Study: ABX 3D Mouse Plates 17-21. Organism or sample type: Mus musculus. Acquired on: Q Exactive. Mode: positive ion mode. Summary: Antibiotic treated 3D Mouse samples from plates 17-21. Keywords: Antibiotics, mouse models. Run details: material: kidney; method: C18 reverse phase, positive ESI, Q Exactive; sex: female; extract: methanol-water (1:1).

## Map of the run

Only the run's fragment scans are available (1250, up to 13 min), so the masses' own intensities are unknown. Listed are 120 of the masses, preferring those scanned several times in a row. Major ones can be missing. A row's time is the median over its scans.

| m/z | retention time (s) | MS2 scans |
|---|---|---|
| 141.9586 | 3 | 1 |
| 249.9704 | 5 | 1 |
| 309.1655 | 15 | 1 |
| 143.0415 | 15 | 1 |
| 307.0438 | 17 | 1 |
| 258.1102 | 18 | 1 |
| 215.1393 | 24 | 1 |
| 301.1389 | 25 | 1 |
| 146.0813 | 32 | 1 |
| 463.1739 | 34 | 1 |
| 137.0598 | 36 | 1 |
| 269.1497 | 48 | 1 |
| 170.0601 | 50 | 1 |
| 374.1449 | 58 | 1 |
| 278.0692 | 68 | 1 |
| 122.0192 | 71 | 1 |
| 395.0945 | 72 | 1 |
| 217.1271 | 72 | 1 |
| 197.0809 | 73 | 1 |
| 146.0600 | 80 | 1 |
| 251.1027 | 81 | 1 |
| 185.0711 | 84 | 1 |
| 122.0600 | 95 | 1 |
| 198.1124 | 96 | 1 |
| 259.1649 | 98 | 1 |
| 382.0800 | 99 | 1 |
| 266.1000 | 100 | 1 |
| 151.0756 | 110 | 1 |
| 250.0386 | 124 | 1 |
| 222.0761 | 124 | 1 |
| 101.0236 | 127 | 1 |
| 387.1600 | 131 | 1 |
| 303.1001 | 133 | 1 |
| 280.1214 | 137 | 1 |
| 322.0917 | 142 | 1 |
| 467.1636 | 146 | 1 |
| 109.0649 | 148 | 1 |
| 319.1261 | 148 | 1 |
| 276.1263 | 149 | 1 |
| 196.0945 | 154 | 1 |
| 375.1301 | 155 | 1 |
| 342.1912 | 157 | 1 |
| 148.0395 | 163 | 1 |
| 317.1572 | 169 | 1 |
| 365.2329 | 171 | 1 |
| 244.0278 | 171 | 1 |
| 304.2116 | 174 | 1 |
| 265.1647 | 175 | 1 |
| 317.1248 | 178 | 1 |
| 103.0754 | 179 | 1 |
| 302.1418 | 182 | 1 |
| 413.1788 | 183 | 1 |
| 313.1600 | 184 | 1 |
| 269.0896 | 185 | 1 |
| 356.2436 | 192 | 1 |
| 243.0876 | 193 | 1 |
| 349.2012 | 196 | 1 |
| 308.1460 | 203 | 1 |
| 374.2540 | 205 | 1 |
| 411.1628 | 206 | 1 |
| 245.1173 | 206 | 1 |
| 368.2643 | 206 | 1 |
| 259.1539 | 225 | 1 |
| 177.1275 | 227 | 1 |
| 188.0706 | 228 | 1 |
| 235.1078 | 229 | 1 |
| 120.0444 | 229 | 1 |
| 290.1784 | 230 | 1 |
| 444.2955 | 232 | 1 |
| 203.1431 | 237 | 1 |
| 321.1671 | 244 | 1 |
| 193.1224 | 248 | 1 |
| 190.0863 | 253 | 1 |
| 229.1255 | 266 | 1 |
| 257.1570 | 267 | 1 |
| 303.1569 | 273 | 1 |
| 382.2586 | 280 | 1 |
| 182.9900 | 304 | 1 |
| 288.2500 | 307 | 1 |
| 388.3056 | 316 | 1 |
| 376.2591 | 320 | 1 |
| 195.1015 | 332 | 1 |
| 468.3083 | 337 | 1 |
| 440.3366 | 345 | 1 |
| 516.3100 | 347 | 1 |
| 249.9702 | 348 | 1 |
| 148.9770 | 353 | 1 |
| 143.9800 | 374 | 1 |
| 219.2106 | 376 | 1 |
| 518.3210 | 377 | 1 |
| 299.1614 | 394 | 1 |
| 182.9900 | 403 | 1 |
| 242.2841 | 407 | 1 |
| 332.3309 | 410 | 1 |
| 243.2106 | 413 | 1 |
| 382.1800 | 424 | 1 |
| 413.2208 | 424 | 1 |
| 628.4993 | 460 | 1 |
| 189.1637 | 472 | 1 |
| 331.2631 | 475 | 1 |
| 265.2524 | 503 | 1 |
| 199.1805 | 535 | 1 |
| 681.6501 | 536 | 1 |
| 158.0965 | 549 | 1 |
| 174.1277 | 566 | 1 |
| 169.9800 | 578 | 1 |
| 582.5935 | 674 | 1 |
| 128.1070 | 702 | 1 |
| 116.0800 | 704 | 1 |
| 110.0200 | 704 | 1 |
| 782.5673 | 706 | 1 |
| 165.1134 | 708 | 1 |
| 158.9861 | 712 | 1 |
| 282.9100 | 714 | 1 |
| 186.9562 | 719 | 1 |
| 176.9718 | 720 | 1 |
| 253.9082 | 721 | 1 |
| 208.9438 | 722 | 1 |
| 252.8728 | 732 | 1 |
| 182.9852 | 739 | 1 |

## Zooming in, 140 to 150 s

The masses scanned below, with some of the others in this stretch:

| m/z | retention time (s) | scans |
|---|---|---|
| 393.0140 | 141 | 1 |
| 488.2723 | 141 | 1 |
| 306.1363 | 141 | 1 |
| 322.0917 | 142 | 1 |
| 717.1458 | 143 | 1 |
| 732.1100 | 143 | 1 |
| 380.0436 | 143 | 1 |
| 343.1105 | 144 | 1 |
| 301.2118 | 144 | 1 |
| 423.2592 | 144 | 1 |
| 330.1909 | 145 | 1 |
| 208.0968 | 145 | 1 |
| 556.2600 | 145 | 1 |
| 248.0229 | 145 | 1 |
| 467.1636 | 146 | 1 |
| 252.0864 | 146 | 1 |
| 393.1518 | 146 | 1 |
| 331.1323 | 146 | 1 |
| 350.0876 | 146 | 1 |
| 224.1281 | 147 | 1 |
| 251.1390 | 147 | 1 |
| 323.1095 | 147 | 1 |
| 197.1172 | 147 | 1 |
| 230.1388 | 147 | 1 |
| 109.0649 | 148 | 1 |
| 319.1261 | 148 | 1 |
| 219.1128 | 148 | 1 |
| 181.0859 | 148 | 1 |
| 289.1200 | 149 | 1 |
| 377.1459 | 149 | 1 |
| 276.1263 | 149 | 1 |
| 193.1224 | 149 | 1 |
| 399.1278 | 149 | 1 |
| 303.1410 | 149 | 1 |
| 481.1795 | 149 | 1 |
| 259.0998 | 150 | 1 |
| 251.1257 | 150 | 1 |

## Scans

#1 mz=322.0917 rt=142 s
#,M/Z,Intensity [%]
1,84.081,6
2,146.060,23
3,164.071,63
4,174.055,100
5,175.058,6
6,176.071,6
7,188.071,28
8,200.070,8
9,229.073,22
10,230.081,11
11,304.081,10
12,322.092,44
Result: C15H16NO7+; most likely C15H15NO7 as [M+H]+. No structure assigned.
Structure candidates for C15H17NO8 [M+H-H2O]+, most likely first: 0.07 O=C(Oc1c(CO)[nH]c2ccccc12)C1OC(O)(CO)C(O)C1O | 0.03 6-Hydroxy-5-methoxyindole glucuronide, COc1cc2cc[nH]c2cc1OC1OC(C(=O)O)C(O)C(O)C1O | 0.90 something else
Peak assignments: 84.081 C5H10N+ | 146.060 C9H8NO+ loss of C6H8O6 | 164.071 C9H10NO2+ loss of C6H6O5 | 174.055 C10H8NO2+ loss of C5H8O5 | 176.071 C10H10NO2+ loss of C5H6O5 | 188.071 C11H10NO2+ loss of C4H6O5 | 200.070 C12H10NO2+ loss of C3H6O5 | 229.073 C13H11NO3+• | 230.081 C13H12NO3+ loss of C2H4O4 | 304.081 C15H14NO6+ loss of H2O | 322.092 precursor

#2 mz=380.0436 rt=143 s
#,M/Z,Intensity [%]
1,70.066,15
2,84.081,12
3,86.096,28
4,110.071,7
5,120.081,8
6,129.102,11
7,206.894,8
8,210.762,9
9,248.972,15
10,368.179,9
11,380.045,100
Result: Small ions: 129.102 C6H13N2O+, 120.081 C8H10N+, 110.071 C5H8N3+, 86.096 C5H12N+, 84.081 C5H10N+, 70.066 C4H8N+.

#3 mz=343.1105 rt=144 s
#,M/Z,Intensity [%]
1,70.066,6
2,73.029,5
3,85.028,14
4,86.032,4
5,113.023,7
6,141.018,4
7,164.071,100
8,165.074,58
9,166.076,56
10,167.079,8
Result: Small ions: 113.023 C5H5O3+, 85.028 C4H5O2+, 73.029 C3H5O2+, 70.066 C4H8N+.

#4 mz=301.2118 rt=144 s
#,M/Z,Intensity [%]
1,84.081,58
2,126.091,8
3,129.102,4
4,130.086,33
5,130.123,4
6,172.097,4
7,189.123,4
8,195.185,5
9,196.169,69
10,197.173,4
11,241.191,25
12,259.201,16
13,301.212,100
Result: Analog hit: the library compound | CCCNCCCCC(NC(C)=O)C(=O)O | [M+H]+ | delta +70.0419 | +C4H6O. Formula C15H28N2O4, [M+H]+. Treat the relationship as a lead only.
Peak assignments: 84.081 C5H10N+ | 126.091 C7H12NO+ loss of C8H17NO3 | 130.086 C6H12NO2+ loss of C9H17NO2 | 172.097 C8H14NO3+ loss of C7H15NO | 196.169 C12H22NO+ loss of C3H7NO3 | 241.191 C13H25N2O2+ loss of C2H4O2 | 259.201 C13H27N2O3+ loss of C2H2O | 301.212 precursor

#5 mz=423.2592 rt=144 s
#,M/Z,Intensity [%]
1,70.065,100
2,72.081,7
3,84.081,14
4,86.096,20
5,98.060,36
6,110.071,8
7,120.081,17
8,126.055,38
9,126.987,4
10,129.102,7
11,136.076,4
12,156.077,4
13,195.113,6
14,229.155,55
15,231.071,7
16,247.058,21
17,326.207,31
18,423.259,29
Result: C21H35N4O5+; most likely C21H34N4O5 as [M+H]+. No structure assigned. Likely class: Polypeptides.
Structure candidates for C21H34N4O5 [M+H]+, most likely first: 0.09 CC(C)CC(NC(=O)C1CCCN1C(=O)C1CCCN1C(=O)C1CCCN1)C(=O)O (in silico) | 0.09 CCC(C)C(NC(=O)C1CCCN1C(=O)C1CCCN1C(=O)C1CCCN1)C(=O)O (in silico) | 0.82 something else
Peak assignments: 70.065 C4H8N+ | 72.081 C4H10N+ | 84.081 C5H10N+ | 86.096 C5H12N+ | 98.060 C5H8NO+ | 110.071 C5H8N3+ | 120.081 C8H10N+ | 126.055 C6H8NO2+ | 129.102 C6H13N2O+ | 136.076 C8H10NO+ | 156.077 C6H10N3O2+ | 195.113 C10H15N2O2+ | 229.155 C11H21N2O3+ loss of C10H14N2O2 | 326.207 C16H28N3O4+ loss of C5H7NO | 423.259 precursor

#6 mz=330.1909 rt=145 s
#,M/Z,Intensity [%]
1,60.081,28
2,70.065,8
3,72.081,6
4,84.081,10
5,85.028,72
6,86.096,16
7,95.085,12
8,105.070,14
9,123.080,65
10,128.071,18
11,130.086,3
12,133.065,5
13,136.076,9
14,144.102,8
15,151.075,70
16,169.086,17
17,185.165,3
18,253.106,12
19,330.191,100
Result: Fragments are those of a acylcarnitine. Mass fits CAR 9:2;O2, C16H27NO6, as [M+H]+.
Peak assignments: 60.081 C3H10N+ | 70.065 C4H8N+ | 72.081 C4H10N+ | 84.081 C5H10N+ | 85.028 C4H5O2+ | 86.096 C5H12N+ | 95.085 C7H11+ | 105.070 C8H9+ | 123.080 C8H11O+ | 128.071 C6H10NO2+ | 130.086 C6H12NO2+ | 133.065 C9H9O+ | 136.076 C8H10NO+ loss of C8H18O5 | 144.102 C7H14NO2+ loss of C9H14O4 | 151.075 C9H11O2+ loss of C7H17NO4 | 169.086 C9H13O3+ loss of C7H15NO3 | 253.106 C13H17O5+ | 330.191 precursor

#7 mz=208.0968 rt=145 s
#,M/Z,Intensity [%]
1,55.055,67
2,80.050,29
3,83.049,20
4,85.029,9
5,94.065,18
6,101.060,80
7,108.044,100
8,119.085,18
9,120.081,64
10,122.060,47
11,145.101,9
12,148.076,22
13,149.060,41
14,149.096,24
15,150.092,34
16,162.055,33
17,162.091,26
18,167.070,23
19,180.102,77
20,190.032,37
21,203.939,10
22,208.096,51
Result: Ion formula C11H14NO3+; adduct and structure open.
Peak assignments: 55.055 C4H7+ loss of C7H7NO3 | 80.050 C5H6N+ loss of C6H8O3 | 83.049 C5H7O+ loss of C6H7NO2 | 85.029 C4H5O2+ loss of C7H9NO | 94.065 C6H8N+ loss of C5H6O3 | 101.060 C5H9O2+ loss of C6H5NO | 108.044 C6H6NO+ loss of C5H8O2 | 119.085 C9H11+ loss of C2H3NO3 | 120.081 C8H10N+ loss of C3H4O3 | 122.060 C7H8NO+ loss of C4H6O2 | 148.076 C9H10NO+ loss of C2H4O2 | 149.060 C9H9O2+ loss of C2H5NO | 149.096 C10H13O+ loss of CHNO2 | 150.092 C9H12NO+ loss of C2H2O2 | 162.055 C9H8NO2+ loss of C2H6O | 162.091 C10H12NO+ loss of CH2O2 | 167.070 C9H11O3+ loss of C2H3N | 180.102 C10H14NO2+ loss of CO | 208.096 precursor

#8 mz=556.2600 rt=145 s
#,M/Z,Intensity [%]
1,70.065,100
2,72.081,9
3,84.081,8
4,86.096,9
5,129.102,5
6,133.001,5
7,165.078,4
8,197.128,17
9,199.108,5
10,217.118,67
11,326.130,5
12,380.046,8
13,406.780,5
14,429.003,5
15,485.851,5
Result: Tentative composition C22H39N5NaO10+. Another ion of the same compound would help confirm this.
Peak assignments: 70.065 C4H8N+ | 72.081 C4H10N+ | 84.081 C5H10N+ | 86.096 C5H12N+ | 129.102 C6H13N2O+ | 133.001 C4H2N2NaO2+ | 197.128 C10H17N2O2+ | 199.108 C9H15N2O3+ | 217.118 C9H17N2O4+ | 326.130 C9H20N5O8+

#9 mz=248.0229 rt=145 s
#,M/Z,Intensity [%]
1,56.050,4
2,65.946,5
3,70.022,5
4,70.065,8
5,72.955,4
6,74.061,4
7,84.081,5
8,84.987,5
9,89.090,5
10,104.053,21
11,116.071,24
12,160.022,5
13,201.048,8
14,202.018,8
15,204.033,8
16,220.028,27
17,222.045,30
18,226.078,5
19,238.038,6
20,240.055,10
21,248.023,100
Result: Losses from the precursor: CO to 220.028, CO2 to 204.033, CH2O2 to 202.018. Small ions: 74.061 C3H8NO+, 70.065 C4H8N+, 56.050 C3H6N+.

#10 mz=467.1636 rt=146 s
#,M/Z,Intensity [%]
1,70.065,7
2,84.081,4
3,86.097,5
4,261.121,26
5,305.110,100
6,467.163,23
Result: Losses from the precursor: C6H10O5 to 305.110. Small ions: 70.065 C4H8N+.

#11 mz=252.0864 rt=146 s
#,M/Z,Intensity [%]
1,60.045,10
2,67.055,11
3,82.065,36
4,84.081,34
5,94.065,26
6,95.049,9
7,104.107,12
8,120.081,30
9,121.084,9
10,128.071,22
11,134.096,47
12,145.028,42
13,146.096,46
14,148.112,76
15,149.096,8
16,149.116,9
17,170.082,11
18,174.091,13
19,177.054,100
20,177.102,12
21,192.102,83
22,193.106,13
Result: C12H14NO5+; most likely C12H13NO5 as [M+H]+. No structure assigned.
Structure candidates for C12H13NO5 [M+H]+, most likely first: 0.39 N-feruloylglycine, COc1cc(C=CC(=O)NCC(=O)O)ccc1O | 0.07 Cc1cc2c(cc1C(=O)NCC(=O)O)OCCO2 | 0.04 Prolipyrone C, CC(=CC(=O)NCC(=O)O)c1ccc(C)c(=O)o1 | 0.50 something else
Peak assignments: 60.045 C2H6NO+ loss of C10H8O4 | 67.055 C5H7+ loss of C7H7NO5 | 82.065 C5H8N+ loss of C7H6O5 | 84.081 C5H10N+ loss of C7H4O5 | 94.065 C6H8N+ loss of C6H6O5 | 95.049 C6H7O+ loss of C6H7NO4 | 120.081 C8H10N+ loss of C4H4O5 | 128.071 C6H10NO2+ loss of C6H4O3 | 134.096 C9H12N+ loss of C3H2O5 | 145.028 C9H5O2+ loss of C3H9NO3 | 146.096 C10H12N+ loss of C2H2O5 | 149.096 C10H13O+ loss of C2HNO4 | 174.091 C11H12NO+ loss of CH2O4 | 177.054 C10H9O3+ loss of C2H5NO2

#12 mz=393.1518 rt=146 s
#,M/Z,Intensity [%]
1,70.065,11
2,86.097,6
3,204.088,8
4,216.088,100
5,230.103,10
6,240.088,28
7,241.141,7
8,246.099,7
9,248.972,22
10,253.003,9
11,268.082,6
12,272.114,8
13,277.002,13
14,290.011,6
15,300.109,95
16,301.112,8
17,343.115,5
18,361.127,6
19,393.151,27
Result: Tentatively COC(=O)NC(C(=O)OC)C(O)Cc1c(C)nc2n(C)c3nc[nH]c3c(=O)n12 (C16H20N6O6, [M+H]+).
Structure candidates for C16H20N6O6 [M+H]+, most likely first: 0.65 COC(=O)NC(C(=O)OC)C(O)Cc1c(C)nc2n(C)c3nc[nH]c3c(=O)n12 | 0.03 COC(=O)NC(CC(O)c1c(C)nc2n(C)c3nc[nH]c3c(=O)n12)C(=O)OC (in silico) | 0.32 something else
Peak assignments: 70.065 C4H8N+ | 86.097 C5H12N+ | 204.088 C9H10N5O+ loss of C7H11NO5 | 216.088 C10H10N5O+ loss of C6H11NO5 | 240.088 C12H10N5O+ loss of C4H11NO5 | 241.141 C9H17N6O2+ loss of C7H4O4 | 246.099 C11H12N5O2+ loss of C5H9NO4 | 272.114 C13H14N5O2+ loss of C3H7NO4 | 300.109 C14H14N5O3+ loss of C2H7NO3 | 343.115 C15H15N6O4+ | 393.151 precursor

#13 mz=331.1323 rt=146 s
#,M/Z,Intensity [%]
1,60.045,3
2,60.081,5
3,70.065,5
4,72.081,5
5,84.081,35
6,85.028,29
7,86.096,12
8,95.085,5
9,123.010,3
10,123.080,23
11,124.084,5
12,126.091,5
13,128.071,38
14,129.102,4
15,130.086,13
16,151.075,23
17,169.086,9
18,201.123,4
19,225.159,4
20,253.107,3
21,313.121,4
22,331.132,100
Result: C14H23N2O5S+; most likely C14H22N2O5S as [M+H]+. No structure assigned.
Structure candidates for C14H22N2O5S [M+H]+, most likely first: 0.19 O=C(O)C1CCCN(S(=O)(=O)NC2C3CC4COC2C4C3)C1 | 0.06 CC(CCc1ccco1)NS(=O)(=O)N1CCC(C(=O)O)CC1 | 0.75 something else
Peak assignments: 60.045 C2H6NO+ | 60.081 C3H10N+ | 70.065 C4H8N+ | 72.081 C4H10N+ | 84.081 C5H10N+ | 85.028 C4H5O2+ | 86.096 C5H12N+ | 95.085 C7H11+ | 123.080 C8H11O+ | 126.091 C7H12NO+ | 128.071 C6H10NO2+ | 129.102 C6H13N2O+ | 130.086 C6H12NO2+ | 151.075 C9H11O2+ loss of C5H12N2O3S | 169.086 C9H13O3+ loss of C5H10N2O2S | 201.123 C9H17N2O3+ loss of C5H6O2S | 225.159 C12H21N2O2+ loss of C2H2O3S | 253.107 C13H17O5+ loss of CH6N2S | 313.121 C14H21N2O4S+ loss of H2O | 331.132 precursor

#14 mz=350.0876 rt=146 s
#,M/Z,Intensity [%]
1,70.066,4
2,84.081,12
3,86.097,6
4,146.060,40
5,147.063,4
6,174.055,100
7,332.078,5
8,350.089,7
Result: Losses from the precursor: C6H8O6 to 174.055. Small ions: 86.097 C5H12N+, 84.081 C5H10N+. Formula candidates: C14H18ClN3NaO4+ 0.08.

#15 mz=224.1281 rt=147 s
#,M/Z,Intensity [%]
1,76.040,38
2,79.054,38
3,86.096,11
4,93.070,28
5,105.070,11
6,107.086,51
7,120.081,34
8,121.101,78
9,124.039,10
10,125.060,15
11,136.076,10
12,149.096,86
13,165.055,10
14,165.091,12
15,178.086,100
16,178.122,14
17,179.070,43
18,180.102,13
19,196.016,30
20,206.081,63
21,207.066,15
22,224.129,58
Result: Ion formula C12H18NO3+; adduct and structure open. Likely class: Carboxylic acids and derivatives.
Peak assignments: 76.040 C2H6NO2+ loss of C10H12O | 79.054 C6H7+ loss of C6H11NO3 | 86.096 C5H12N+ loss of C7H6O3 | 93.070 C7H9+ loss of C5H9NO3 | 105.070 C8H9+ loss of C4H9NO3 | 107.086 C8H11+ loss of C4H7NO3 | 120.081 C8H10N+ loss of C4H8O3 | 121.101 C9H13+ loss of C3H5NO3 | 124.039 C6H6NO2+ loss of C6H12O | 125.060 C7H9O2+ loss of C5H9NO | 136.076 C8H10NO+ loss of C4H8O2 | 149.096 C10H13O+ loss of C2H5NO2 | 165.055 C9H9O3+ loss of C3H9N | 165.091 C10H13O2+ loss of C2H5NO | 178.086 C10H12NO2+ loss of C2H6O | 178.122 C11H16NO+ loss of CH2O2 | 179.070 C10H11O3+ loss of C2H7N | 180.102 C10H14NO2+ loss of C2H4O | 224.129 precursor

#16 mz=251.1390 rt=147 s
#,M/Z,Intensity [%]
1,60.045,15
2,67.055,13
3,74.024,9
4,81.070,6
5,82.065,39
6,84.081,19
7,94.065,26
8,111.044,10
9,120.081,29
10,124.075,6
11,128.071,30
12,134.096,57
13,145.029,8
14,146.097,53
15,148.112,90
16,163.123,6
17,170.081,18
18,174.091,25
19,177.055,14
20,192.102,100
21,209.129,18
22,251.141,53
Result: Losses from the precursor: C2H2O to 209.129. Formula candidates: C13H19N2O3+ 0.69. Top candidate: [M+H]+ of C13H18N2O3. Assuming C13H19N2O3+: assigned product ions: 209.129 C11H17N2O2+, 192.102 C11H14NO2+, 177.055 C10H9O3+, 174.091 C11H12NO+, 170.081 C8H12NO3+, 163.123 C10H15N2+, 148.112 C10H14N+, 146.097 C10H12N+, 134.096 C9H12N+, 128.071 C6H10NO2+, 124.075 C7H10NO+, 120.081 C8H10N+, 111.044 C6H7O2+, 94.065 C6H8N+, 84.081 C5H10N+, 82.065 C5H8N+, 81.070 C6H9+, 74.024 C2H4NO2+, 67.055 C5H7+, 60.045 C2H6NO+. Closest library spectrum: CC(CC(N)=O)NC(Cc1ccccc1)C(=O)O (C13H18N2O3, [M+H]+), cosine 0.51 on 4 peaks; too weak to name it.

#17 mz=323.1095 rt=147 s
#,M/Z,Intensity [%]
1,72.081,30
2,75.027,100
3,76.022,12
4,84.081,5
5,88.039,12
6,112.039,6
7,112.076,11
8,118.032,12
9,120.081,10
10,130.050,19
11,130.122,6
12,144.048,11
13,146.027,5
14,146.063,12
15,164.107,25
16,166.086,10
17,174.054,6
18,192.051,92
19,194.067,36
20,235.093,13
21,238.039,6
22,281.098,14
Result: C12H23N2O4S2+; most likely C12H22N2O4S2 as [M+H]+. No structure assigned. Likely class: Carboxylic acids and derivatives.
Structure candidates for C12H22N2O4S2 [M+H]+, most likely first: 0.13 CSCCNC(=O)CC(C)SCC(NC(C)=O)C(=O)O (in silico) | 0.87 something else
Peak assignments: 72.081 C4H10N+ | 75.027 C3H7S+ | 76.022 C2H6NS+ | 84.081 C5H10N+ | 88.039 C3H6NO2+ | 112.039 C5H6NO2+ | 112.076 C6H10NO+ | 118.032 C4H8NOS+ | 120.081 C8H10N+ | 130.050 C5H8NO3+ loss of C7H15NOS2 | 130.122 C7H16NO+ loss of C5H7NO3S2 | 144.048 C6H10NOS+ loss of C6H13NO3S | 146.027 C5H8NO2S+ loss of C7H15NO2S | 146.063 C6H12NOS+ loss of C6H11NO3S | 164.107 C10H14NO+ | 166.086 C9H12NO2+ | 174.054 C10H8NO2+ | 192.051 C7H14NOS2+ loss of C5H9NO3 | 194.067 C7H16NOS2+ loss of C5H7NO3 | 235.093 C9H19N2OS2+ loss of C3H4O3 | 281.098 C10H21N2O3S2+ loss of C2H2O

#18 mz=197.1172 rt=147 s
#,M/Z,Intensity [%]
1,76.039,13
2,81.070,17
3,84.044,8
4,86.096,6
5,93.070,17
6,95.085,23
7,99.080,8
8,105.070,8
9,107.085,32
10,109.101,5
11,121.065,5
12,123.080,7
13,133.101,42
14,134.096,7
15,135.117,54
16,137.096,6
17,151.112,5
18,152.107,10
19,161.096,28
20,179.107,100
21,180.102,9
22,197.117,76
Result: Neutral formula C11H16O3 ([M+H]+); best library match Loliolide, SMILES C1(C)(C)CC(O)CC2(C)OC(=O)C=C12.
Peak assignments: 81.070 C6H9+ loss of C5H8O3 | 93.070 C7H9+ loss of C4H8O3 | 95.085 C7H11+ loss of C4H6O3 | 105.070 C8H9+ loss of C3H8O3 | 107.085 C8H11+ loss of C3H6O3 | 109.101 C8H13+ loss of C3H4O3 | 121.065 C8H9O+ loss of C3H8O2 | 123.080 C8H11O+ loss of C3H6O2 | 133.101 C10H13+ loss of CH2O2 + H2O | 135.117 C10H15+ loss of CH2O3 | 137.096 C9H13O+ loss of C2H4O2 | 151.112 C10H15O+ loss of CH2O2 | 161.096 C11H13O+ loss of 2 H2O | 179.107 C11H15O2+ loss of H2O | 197.117 precursor

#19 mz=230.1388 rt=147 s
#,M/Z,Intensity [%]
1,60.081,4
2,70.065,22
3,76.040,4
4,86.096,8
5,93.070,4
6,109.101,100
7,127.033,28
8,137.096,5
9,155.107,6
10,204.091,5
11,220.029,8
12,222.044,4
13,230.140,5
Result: Tentative composition C11H20NO4+.
Structure candidates for C11H19NO4 [M+H]+, most likely first: 0.07 CC(=O)CCCCCCC(=O)NCC(=O)O (in silico) | 0.03 CCC1OC1CCCCC(=O)NCC(=O)O (in silico) | 0.90 something else
Peak assignments: 60.081 C3H10N+ loss of C8H10O4 | 70.065 C4H8N+ loss of C7H12O4 | 76.040 C2H6NO2+ loss of C9H14O2 | 86.096 C5H12N+ loss of C6H8O4 | 93.070 C7H9+ loss of C4H11NO4 | 109.101 C8H13+ loss of C3H7NO4 | 137.096 C9H13O+ loss of C2H7NO3 | 155.107 C9H15O2+ loss of C2H5NO2 | 230.140 precursor

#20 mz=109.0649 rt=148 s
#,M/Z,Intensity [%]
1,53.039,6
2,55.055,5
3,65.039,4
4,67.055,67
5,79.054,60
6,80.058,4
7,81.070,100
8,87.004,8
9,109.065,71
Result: C7H9O+; most likely C7H8O as [M+H]+. No structure assigned.
Structure candidates for C7H8O [M+H]+, most likely first: 0.06 2-Allylfuran, C=CCc1ccco1 | 0.04 3-prop-2-enylfuran, C=CCc1ccoc1 | 0.90 something else
Peak assignments: 53.039 C4H5+ loss of C3H4O | 55.055 C4H7+ loss of C3H2O | 65.039 C5H5+ loss of C2H4O | 67.055 C5H7+ loss of C2H2O | 79.054 C6H7+ loss of CH2O | 81.070 C6H9+ loss of CO | 109.065 precursor

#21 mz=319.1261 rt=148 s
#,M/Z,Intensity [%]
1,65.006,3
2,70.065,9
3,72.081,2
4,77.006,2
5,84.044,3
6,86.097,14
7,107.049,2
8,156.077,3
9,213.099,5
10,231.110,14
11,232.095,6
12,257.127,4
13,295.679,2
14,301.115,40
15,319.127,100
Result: C14H20N2NaO5+; most likely C14H20N2O5 as [M+Na]+. No structure assigned.
Structure candidates for C14H20N2O5 [M+Na]+, most likely first: 0.20 CC(=O)NC(CCCCn1c(C=O)ccc1CO)C(=O)O (in silico) | 0.07 CC=CC1CC(C(=O)O)N2C(=O)CC(O)C(NC(C)=O)C12 | 0.73 something else
Peak assignments: 70.065 C4H8N+ | 72.081 C4H10N+ | 84.044 C4H6NO+ | 86.097 C5H12N+ | 107.049 C7H7O+ | 213.099 C11H14N2NaO+ loss of C3H6O4 | 231.110 C11H16N2NaO2+ loss of C3H4O3 | 232.095 C11H15NNaO3+ loss of C3H5NO2 | 257.127 C13H18N2NaO2+ loss of CH2O3 | 301.115 C14H18N2NaO4+ loss of H2O | 319.127 precursor

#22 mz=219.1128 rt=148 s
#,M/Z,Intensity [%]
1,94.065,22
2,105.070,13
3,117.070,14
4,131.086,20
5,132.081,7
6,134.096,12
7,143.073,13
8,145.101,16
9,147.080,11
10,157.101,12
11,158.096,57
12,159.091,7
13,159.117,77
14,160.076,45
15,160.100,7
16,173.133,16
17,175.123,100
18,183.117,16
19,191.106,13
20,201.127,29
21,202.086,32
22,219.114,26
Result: C12H15N2O2+; most likely C12H14N2O2 as [M+H]+. No structure assigned.
Structure candidates for C12H14N2O2 [M+H]+, most likely first: 0.28 1-Methyltryptophan, Cn1cc(CC(N)C(=O)O)c2ccccc21 | 0.08 5-Methyl-DL-tryptophan, Cc1ccc2[nH]cc(CC(N)C(=O)O)c2c1 | 0.04 N-Acetylserotonin, CC(=O)NCCc1c[nH]c2ccc(O)cc12 | 0.04 2-(1H-indol-3-ylmethylamino)propanoic acid, CC(NCc1c[nH]c2ccccc12)C(=O)O | 0.04 alpha-Methyl-DL-tryptophan, CC(N)(Cc1c[nH]c2ccccc12)C(=O)O | 0.52 something else
Peak assignments: 94.065 C6H8N+ loss of C6H7NO2 | 105.070 C8H9+ loss of C4H6N2O2 | 117.070 C9H9+ loss of C3H6N2O2 | 131.086 C10H11+ loss of C2H4N2O2 | 132.081 C9H10N+ loss of C3H5NO2 | 134.096 C9H12N+ loss of C3H3NO2 | 143.073 C10H9N+• | 145.101 C11H13+ loss of CH2N2O2 | 147.080 C10H11O+ loss of C2H4N2O | 158.096 C11H12N+ loss of CH3NO2 | 159.091 C10H11N2+ loss of C2H4O2 | 160.076 C10H10NO+ loss of C2H5NO | 175.123 C11H15N2+ loss of CO2 | 202.086 C12H12NO2+ loss of NH3 | 219.114 precursor

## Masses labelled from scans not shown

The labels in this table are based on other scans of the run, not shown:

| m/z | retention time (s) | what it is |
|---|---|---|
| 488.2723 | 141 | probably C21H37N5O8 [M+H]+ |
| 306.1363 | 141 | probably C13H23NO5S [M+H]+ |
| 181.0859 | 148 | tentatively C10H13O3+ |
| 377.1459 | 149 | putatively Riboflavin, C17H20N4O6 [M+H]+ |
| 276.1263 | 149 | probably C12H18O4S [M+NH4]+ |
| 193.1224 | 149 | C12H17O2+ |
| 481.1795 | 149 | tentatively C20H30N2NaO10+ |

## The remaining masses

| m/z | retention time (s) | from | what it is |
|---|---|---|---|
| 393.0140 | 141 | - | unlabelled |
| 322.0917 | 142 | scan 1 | probably C15H15NO7 [M+H]+ |
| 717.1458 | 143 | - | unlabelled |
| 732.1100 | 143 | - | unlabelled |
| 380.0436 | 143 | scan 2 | unlabelled |
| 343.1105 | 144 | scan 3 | unlabelled |
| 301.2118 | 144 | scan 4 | probably C15H28N2O4 [M+H]+ |
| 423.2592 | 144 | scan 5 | probably C21H34N4O5 [M+H]+ |
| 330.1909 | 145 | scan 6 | CAR 9:2;O2, C16H27NO6 [M+H]+ |
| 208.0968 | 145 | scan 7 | C11H14NO3+ |
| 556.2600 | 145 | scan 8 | tentatively C22H39N5NaO10+ |
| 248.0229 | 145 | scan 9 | unlabelled |
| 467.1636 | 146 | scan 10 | unlabelled |
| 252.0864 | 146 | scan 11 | probably C12H13NO5 [M+H]+ |
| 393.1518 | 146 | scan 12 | tentatively COC(=O)NC(C(=O)OC)C(O)Cc1c(C)nc2n(C)c3nc[nH]c3c(=O)n12, C16H20N6O6 [M+H]+ |
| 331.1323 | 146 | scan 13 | probably C14H22N2O5S [M+H]+ |
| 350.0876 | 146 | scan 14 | unlabelled |
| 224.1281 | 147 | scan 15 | C12H18NO3+ |
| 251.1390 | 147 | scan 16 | unlabelled |
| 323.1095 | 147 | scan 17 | probably C12H22N2O4S2 [M+H]+ |
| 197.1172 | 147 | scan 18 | putatively Loliolide, C11H16O3 [M+H]+ |
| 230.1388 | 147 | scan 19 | tentatively C11H20NO4+ |
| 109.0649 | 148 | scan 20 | probably C7H8O [M+H]+ |
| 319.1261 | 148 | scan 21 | probably C14H20N2O5 [M+Na]+ |
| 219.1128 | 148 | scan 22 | probably C12H14N2O2 [M+H]+ |
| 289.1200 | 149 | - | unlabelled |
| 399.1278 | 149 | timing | probably [M+Na]+ of the molecule that gives 377.1459 (putatively Riboflavin) |
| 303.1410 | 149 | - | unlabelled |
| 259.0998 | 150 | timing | probably [M+H]+ of the molecule that gives 276.1263 (C12H18O4S) |
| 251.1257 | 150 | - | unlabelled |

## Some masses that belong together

- At 149 s, 2 masses probably come from one molecule, putatively Riboflavin (C17H20N4O6): 377.1459 [M+H]+ and 399.1278 [M+Na]+.
- At 149 s, 2 masses probably come from one molecule, C12H18O4S: 276.1263 [M+NH4]+ and 259.0998 [M+H]+.